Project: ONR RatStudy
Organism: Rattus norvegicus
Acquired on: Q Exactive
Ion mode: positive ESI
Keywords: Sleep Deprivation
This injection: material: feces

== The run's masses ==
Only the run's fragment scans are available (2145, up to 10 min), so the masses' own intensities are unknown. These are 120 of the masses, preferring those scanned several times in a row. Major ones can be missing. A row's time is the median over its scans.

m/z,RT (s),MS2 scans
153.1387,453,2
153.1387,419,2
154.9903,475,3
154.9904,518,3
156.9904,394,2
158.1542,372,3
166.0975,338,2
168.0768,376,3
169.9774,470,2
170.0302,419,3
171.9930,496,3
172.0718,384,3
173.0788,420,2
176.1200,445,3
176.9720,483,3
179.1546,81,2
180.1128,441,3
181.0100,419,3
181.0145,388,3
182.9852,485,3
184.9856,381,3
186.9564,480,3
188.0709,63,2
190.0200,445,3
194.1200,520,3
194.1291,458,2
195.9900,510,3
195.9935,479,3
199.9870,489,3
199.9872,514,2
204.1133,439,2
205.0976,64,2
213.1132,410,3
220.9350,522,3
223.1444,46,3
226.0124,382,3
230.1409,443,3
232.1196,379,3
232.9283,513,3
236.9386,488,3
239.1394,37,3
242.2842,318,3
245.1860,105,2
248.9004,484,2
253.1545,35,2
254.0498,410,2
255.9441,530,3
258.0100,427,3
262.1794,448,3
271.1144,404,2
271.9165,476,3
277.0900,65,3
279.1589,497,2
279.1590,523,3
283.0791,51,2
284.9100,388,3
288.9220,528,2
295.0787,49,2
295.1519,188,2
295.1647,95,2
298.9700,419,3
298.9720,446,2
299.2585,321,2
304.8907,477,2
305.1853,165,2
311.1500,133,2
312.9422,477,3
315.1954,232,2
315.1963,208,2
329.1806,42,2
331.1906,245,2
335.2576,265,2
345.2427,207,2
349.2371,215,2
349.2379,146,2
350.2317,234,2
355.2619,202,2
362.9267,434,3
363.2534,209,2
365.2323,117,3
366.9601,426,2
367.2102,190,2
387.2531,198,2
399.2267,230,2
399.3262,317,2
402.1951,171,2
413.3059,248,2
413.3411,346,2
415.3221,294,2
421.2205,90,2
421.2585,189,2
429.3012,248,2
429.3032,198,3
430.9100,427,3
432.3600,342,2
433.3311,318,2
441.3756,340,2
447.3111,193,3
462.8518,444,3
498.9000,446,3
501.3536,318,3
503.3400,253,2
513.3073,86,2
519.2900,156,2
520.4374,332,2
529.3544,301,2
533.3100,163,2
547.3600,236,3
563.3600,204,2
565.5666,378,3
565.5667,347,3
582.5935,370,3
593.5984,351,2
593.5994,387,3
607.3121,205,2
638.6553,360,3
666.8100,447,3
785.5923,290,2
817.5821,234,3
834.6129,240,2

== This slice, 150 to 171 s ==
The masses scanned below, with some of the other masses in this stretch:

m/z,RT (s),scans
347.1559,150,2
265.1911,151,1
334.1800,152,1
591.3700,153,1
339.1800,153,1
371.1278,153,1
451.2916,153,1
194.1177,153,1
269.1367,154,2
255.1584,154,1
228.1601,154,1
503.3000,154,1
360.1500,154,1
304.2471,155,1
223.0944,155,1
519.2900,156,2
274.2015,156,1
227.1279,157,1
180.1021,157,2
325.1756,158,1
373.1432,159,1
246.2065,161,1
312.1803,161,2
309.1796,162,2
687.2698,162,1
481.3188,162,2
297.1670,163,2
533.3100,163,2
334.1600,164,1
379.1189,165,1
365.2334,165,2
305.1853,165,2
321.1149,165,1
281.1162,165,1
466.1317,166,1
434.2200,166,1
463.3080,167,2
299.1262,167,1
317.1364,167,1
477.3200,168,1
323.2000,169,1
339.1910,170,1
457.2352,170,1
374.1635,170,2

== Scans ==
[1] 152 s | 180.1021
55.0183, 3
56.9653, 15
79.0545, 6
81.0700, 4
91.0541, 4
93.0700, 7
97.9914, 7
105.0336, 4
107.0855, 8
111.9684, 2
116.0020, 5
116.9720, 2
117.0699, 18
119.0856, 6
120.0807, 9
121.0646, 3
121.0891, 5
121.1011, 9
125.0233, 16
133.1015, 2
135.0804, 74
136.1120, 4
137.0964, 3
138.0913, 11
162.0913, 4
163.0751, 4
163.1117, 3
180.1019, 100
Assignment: The ion is C10H14NO2+. May be an in-source fragment.
Assigned peaks:
180.1019 = C10H14NO2+ precursor
163.0751 = C10H11O2+ (NH3 lost)
162.0913 = C10H12NO+ (H2O lost)
138.0913 = C8H12NO+ (C2H2O lost)
137.0964 = C9H13O+ (HNCO lost)
136.1120 = C9H14N+ (CO2 lost)
135.0804 = C9H11O+ (CH3NO lost)
120.0807 = C8H10N+ (C2H4O2 lost)
119.0856 = C9H11+ (CH3NO2 lost)
117.0699 = C9H9+ (CH5NO2 lost)
107.0855 = C8H11+ (C2H3NO2 lost)
105.0336 = C7H5O+ (C3H9NO lost)
93.0700 = C7H9+ (C3H5NO2 lost)
91.0541 = C7H7+ (C3H7NO2 lost)
81.0700 = C6H9+ (C4H5NO2 lost)
79.0545 = C6H7+
55.0183 = C3H3O+

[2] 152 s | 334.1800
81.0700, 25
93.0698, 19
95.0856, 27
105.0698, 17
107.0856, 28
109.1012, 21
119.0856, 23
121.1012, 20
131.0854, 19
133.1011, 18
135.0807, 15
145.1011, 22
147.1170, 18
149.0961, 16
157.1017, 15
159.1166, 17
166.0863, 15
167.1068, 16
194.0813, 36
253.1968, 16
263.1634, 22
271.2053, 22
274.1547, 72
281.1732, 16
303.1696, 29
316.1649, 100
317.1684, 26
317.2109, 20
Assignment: Small ions: 159.1166 C12H15+, 157.1017 C12H13+, 147.1170 C11H15+, 145.1011 C11H13+, 133.1011 C10H13+, 131.0854 C10H11+, 119.0856 C9H11+, 109.1012 C8H13+, 107.0856 C8H11+, 105.0698 C8H9+, 95.0856 C7H11+, 93.0698 C7H9+, 81.0700 C6H9+. Formula: undetermined. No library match.

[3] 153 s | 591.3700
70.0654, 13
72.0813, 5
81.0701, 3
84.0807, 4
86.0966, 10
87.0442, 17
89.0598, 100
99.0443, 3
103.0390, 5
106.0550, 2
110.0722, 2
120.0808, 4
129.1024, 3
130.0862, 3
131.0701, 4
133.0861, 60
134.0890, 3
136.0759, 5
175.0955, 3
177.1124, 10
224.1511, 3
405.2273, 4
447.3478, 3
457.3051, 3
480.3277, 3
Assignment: Small ions: 89.0598 C4H9O2+, 87.0442 C4H7O2+, 86.0966 C5H12N+, 70.0654 C4H8N+. Formula: undetermined. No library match.

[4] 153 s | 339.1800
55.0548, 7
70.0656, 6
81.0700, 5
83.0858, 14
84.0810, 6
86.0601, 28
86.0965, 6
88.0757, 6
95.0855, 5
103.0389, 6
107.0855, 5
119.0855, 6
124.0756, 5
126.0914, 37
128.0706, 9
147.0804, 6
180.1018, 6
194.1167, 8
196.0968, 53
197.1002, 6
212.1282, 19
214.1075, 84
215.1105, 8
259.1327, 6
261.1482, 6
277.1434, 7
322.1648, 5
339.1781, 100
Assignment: Small ions: 119.0855 C9H11+, 107.0855 C8H11+, 103.0389 C4H7O3+, 95.0855 C7H11+, 88.0757 C4H10NO+, 86.0965 C5H12N+, 86.0601 C4H8NO+, 84.0810 C5H10N+, 83.0858 C6H11+, 81.0700 C6H9+, 70.0656 C4H8N+, 55.0548 C4H7+. Tentative formulas, best first: C12H28N4O5P+ 0.46. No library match.

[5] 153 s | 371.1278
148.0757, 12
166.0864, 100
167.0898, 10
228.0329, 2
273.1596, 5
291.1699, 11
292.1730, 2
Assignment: Precursor loses SO3 to 291.1699. Tentative formulas, best first: C16H23N2O6S+ 0.38. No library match.

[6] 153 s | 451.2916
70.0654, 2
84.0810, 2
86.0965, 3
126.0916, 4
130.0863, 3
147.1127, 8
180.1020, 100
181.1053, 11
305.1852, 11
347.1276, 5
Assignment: Small ions: 147.1127 C6H15N2O2+. Tentative formulas, best first: C23H39N4O5+ 0.13. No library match.

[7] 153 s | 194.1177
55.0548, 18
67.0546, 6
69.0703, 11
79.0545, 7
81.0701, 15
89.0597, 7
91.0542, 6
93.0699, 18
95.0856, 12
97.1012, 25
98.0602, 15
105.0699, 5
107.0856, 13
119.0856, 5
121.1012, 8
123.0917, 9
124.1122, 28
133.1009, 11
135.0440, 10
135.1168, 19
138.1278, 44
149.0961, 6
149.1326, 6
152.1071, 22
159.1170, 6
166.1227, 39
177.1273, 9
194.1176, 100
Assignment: Best ion formula, uncertain: C11H16NO2+.
Assigned peaks:
194.1176 = C11H16NO2+ precursor
166.1227 = C10H16NO+ (CO lost)
152.1071 = C9H14NO+ (C2H2O lost)
149.0961 = C10H13O+ (CH3NO lost)
138.1278 = C9H16N+ (C2O2 lost)
135.1168 = C10H15+ (CHNO2 lost)
135.0440 = C8H7O2+ (C3H9N lost)
133.1009 = C10H13+ (CH3NO2 lost)
124.1122 = C8H14N+ (C3H2O2 lost)
119.0856 = C9H11+ (C2H5NO2 lost)
107.0856 = C8H11+ (C3H5NO2 lost)
105.0699 = C8H9+ (C3H7NO2 lost)
98.0602 = C5H8NO+ (C6H8O lost)
97.1012 = C7H13+ (C4H3NO2 lost)
95.0856 = C7H11+ (C4H5NO2 lost)
93.0699 = C7H9+
91.0542 = C7H7+
81.0701 = C6H9+
79.0545 = C6H7+
69.0703 = C5H9+
67.0546 = C5H7+
55.0548 = C4H7+

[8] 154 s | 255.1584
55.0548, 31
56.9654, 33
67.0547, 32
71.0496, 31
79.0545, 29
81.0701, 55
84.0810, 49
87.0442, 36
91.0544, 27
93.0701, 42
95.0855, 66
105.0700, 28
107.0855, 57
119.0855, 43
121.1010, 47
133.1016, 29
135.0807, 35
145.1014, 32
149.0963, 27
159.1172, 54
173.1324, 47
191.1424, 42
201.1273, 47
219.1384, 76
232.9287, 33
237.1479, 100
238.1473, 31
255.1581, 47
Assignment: Precursor loses H2O to 237.1479, 2 H2O to 219.1384, 3 H2O to 201.1273, CH2O2 + H2O to 191.1424. Small ions: 133.1016 C10H13+, 119.0855 C9H11+, 107.0855 C8H11+, 105.0700 C8H9+, 95.0855 C7H11+, 93.0701 C7H9+, 91.0544 C7H7+, 87.0442 C4H7O2+, 84.0810 C5H10N+, 81.0701 C6H9+, 79.0545 C6H7+, 71.0496 C4H7O+, 67.0547 C5H7+, 55.0548 C4H7+. Formula: undetermined. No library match.

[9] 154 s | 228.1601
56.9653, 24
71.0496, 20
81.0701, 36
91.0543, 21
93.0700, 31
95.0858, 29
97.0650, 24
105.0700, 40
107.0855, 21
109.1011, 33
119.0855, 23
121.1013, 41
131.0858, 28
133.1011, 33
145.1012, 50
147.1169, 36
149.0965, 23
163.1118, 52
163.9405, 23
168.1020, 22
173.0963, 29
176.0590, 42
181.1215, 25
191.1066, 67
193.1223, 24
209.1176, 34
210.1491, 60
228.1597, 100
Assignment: Best ion formula, uncertain: C12H22NO3+.
Assigned peaks:
228.1597 = C12H22NO3+ precursor
210.1491 = C12H20NO2+ (H2O lost)
193.1223 = C12H17O2+ (H2O + NH3 lost)
181.1215 = C11H17O2+ (CH5NO lost)
168.1020 = C9H14NO2+ (C3H8O lost)
163.1118 = C11H15O+
149.0965 = C10H13O+
147.1169 = C11H15+
145.1012 = C11H13+
133.1011 = C10H13+
131.0858 = C10H11+
119.0855 = C9H11+
109.1011 = C8H13+
107.0855 = C8H11+
105.0700 = C8H9+
97.0650 = C6H9O+
95.0858 = C7H11+
93.0700 = C7H9+
91.0543 = C7H7+
81.0701 = C6H9+
71.0496 = C4H7O+

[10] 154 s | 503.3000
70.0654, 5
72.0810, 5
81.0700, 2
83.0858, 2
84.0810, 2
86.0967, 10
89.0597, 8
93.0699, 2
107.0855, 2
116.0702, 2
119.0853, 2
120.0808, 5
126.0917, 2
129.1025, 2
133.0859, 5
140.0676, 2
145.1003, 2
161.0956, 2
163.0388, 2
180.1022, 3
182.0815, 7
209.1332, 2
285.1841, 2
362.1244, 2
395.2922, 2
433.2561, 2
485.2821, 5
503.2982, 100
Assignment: Small ions: 126.0917 C7H12NO+, 120.0808 C8H10N+, 119.0853 C9H11+, 116.0702 C5H10NO2+, 107.0855 C8H11+, 93.0699 C7H9+, 89.0597 C4H9O2+, 86.0967 C5H12N+, 84.0810 C5H10N+, 83.0858 C6H11+, 81.0700 C6H9+, 72.0810 C4H10N+, 70.0654 C4H8N+. Formula: undetermined. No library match.

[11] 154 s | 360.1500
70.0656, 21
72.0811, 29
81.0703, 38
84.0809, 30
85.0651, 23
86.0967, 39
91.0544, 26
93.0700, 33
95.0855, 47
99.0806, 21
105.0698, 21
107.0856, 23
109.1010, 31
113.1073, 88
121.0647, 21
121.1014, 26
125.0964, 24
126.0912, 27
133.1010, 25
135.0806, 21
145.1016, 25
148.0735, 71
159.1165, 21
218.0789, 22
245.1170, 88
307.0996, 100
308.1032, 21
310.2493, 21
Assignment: Small ions: 159.1165 C12H15+, 145.1016 C11H13+, 133.1010 C10H13+, 113.1073 C6H13N2+, 109.1010 C8H13+, 107.0856 C8H11+, 105.0698 C8H9+, 95.0855 C7H11+, 93.0700 C7H9+, 91.0544 C7H7+, 86.0967 C5H12N+, 84.0809 C5H10N+, 81.0703 C6H9+, 72.0811 C4H10N+, 70.0656 C4H8N+. Tentative formulas, best first: C17H22N5O2S+ 0.10. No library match.

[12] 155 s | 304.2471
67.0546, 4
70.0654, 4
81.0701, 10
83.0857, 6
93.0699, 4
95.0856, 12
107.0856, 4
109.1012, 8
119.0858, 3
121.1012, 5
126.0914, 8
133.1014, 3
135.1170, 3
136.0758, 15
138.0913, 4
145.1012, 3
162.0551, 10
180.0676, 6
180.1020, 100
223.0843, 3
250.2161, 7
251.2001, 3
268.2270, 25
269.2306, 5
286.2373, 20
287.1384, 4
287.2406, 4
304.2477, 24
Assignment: Best ion formula, uncertain: C16H34NO4+. Some main peaks are unassigned, so the spectrum may be mixed.

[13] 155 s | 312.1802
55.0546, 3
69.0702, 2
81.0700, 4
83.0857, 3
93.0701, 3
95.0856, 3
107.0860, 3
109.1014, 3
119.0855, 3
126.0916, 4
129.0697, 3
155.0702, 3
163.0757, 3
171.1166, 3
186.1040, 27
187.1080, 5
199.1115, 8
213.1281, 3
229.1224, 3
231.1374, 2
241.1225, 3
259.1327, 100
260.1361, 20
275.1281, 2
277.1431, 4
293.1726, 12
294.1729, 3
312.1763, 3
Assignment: Best ion formula, uncertain: C16H26NO5+. A better scan would help confirm this.
Assigned peaks:
277.1431 = C16H21O4+ (H2O + NH3 lost)
259.1327 = C16H19O3+ (2 H2O + NH3 lost)
199.1115 = C14H15O+
186.1040 = C13H14O+•

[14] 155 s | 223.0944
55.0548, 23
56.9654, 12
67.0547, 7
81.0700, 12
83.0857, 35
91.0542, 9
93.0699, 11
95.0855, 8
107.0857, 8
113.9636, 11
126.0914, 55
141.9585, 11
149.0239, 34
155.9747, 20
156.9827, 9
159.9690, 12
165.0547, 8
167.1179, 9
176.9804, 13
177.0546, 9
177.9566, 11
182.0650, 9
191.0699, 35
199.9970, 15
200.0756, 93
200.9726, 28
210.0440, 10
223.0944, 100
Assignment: Best ion formula, uncertain: C10H16NaO4+. A better scan would help confirm this. Some main peaks are unassigned, so the spectrum may be mixed.

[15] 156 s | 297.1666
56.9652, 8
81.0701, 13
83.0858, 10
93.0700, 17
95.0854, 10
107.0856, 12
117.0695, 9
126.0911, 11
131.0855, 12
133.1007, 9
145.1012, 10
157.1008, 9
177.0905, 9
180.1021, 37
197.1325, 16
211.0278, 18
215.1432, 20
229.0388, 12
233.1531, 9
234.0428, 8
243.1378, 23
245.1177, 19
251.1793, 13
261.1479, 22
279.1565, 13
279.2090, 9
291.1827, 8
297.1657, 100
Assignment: Precursor loses H2O to 279.1565. Small ions: 157.1008 C12H13+, 145.1012 C11H13+, 133.1007 C10H13+, 131.0855 C10H11+, 117.0695 C9H9+, 107.0856 C8H11+, 95.0854 C7H11+, 93.0700 C7H9+, 83.0858 C6H11+, 81.0701 C6H9+. Formula: undetermined. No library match.

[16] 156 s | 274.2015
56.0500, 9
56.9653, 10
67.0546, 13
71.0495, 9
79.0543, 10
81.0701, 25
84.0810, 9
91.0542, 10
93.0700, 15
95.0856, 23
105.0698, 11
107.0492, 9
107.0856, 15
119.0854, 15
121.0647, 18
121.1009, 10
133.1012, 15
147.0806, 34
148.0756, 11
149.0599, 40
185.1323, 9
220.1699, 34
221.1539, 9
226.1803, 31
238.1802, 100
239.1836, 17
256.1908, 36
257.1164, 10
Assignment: Ion C14H28NO4+, likely [M+H]+ of C14H27NO4; structure open.
Assigned peaks:
256.1908 = C14H26NO3+ (H2O lost)
238.1802 = C14H24NO2+ (2 H2O lost)
226.1803 = C13H24NO2+ (CH4O2 lost)
221.1539 = C14H21O2+ (2 H2O + NH3 lost)
220.1699 = C14H22NO+ (3 H2O lost)
185.1323 = C14H17+
149.0599 = C9H9O2+
148.0756 = C9H10NO+
147.0806 = C10H11O+
133.1012 = C10H13+
121.0647 = C8H9O+
119.0854 = C9H11+
107.0856 = C8H11+
107.0492 = C7H7O+
105.0698 = C8H9+
95.0856 = C7H11+
93.0700 = C7H9+
91.0542 = C7H7+
84.0810 = C5H10N+
81.0701 = C6H9+
79.0543 = C6H7+
71.0495 = C4H7O+
67.0546 = C5H7+
56.0500 = C3H6N+

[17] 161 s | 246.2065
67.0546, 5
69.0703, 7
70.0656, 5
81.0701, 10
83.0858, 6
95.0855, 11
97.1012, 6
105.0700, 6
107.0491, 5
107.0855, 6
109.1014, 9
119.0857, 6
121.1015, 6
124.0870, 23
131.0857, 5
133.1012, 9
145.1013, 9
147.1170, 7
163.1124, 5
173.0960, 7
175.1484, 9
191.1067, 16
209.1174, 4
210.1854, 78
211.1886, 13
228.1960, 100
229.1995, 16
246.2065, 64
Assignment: Ion C13H28NO3+, likely [M+H]+ of C13H27NO3; structure open.
Assigned peaks:
246.2065 = C13H28NO3+ precursor
228.1960 = C13H26NO2+ (H2O lost)
210.1854 = C13H24NO+ (2 H2O lost)
175.1484 = C13H19+
147.1170 = C11H15+
133.1012 = C10H13+
131.0857 = C10H11+
119.0857 = C9H11+
109.1014 = C8H13+
107.0855 = C8H11+
107.0491 = C7H7O+
105.0700 = C8H9+
97.1012 = C7H13+
95.0855 = C7H11+
83.0858 = C6H11+
81.0701 = C6H9+
70.0656 = C4H8N+
69.0703 = C5H9+
67.0546 = C5H7+

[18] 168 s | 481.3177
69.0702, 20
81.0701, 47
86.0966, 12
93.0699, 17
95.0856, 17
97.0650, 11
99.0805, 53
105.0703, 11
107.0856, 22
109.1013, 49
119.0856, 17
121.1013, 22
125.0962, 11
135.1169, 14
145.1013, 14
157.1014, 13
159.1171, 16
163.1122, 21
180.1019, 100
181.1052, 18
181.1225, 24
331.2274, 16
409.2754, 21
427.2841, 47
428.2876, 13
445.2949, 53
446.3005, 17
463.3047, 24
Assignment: Precursor loses 2 H2O to 445.2949, 3 H2O to 427.2841. Small ions: 163.1122 C11H15O+, 159.1171 C12H15+, 157.1014 C12H13+, 145.1013 C11H13+, 135.1169 C10H15+, 119.0856 C9H11+, 109.1013 C8H13+, 107.0856 C8H11+, 105.0703 C8H9+, 95.0856 C7H11+, 93.0699 C7H9+, 86.0966 C5H12N+, 81.0701 C6H9+, 69.0702 C5H9+. Tentative formulas, best first: C28H41N4O3+ 0.25. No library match.

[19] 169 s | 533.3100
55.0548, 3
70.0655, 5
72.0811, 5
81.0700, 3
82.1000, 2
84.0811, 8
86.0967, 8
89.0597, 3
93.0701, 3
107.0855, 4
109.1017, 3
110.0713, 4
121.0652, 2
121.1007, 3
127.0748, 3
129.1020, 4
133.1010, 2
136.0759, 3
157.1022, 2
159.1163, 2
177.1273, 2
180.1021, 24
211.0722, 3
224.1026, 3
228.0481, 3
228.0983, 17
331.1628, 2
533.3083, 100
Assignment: Small ions: 159.1163 C12H15+, 157.1022 C12H13+, 133.1010 C10H13+, 121.0652 C8H9O+, 109.1017 C8H13+, 107.0855 C8H11+, 93.0701 C7H9+, 89.0597 C4H9O2+, 86.0967 C5H12N+, 84.0811 C5H10N+, 81.0700 C6H9+, 72.0811 C4H10N+, 70.0655 C4H8N+, 55.0548 C4H7+. Formula: undetermined. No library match.

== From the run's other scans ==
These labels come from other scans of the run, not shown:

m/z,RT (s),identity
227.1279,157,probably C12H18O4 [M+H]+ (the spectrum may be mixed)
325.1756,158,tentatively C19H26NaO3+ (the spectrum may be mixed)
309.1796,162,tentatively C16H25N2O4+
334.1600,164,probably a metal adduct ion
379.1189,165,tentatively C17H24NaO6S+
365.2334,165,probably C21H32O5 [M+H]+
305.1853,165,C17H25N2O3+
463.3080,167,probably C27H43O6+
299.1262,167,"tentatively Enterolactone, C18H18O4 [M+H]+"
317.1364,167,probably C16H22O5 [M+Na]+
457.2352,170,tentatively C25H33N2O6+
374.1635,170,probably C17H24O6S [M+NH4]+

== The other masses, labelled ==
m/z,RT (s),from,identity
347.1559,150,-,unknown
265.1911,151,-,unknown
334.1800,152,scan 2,unknown
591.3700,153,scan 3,unknown
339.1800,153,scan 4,unknown
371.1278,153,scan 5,unknown
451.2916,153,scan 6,unknown
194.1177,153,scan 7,tentatively C11H16NO2+
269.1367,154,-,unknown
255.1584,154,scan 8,unknown
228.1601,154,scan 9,tentatively C12H22NO3+
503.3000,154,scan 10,unknown
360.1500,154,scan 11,unknown
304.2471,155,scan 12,tentatively C16H34NO4+ (the spectrum may be mixed)
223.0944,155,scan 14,tentatively C10H16NaO4+ (the spectrum may be mixed)
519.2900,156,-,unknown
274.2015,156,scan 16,probably C14H27NO4 [M+H]+
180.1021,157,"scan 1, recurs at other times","C10H14NO2+ (perhaps background, or a peak's tail)"
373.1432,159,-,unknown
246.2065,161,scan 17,probably C13H27NO3 [M+H]+
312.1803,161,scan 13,tentatively C16H26NO5+
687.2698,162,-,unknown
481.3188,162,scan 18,unknown
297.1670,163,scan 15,unknown
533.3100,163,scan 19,unknown
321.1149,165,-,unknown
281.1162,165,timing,probably [M+H-H2O]+ of the molecule that gives 299.1262 (tentatively Enterolactone)
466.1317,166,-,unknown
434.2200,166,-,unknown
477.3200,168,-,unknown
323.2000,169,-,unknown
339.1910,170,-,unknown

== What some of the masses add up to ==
- At 167 s, 2 masses probably come from one molecule, tentatively Enterolactone (C18H18O4): 299.1262 [M+H]+ and 281.1162 [M+H-H2O]+.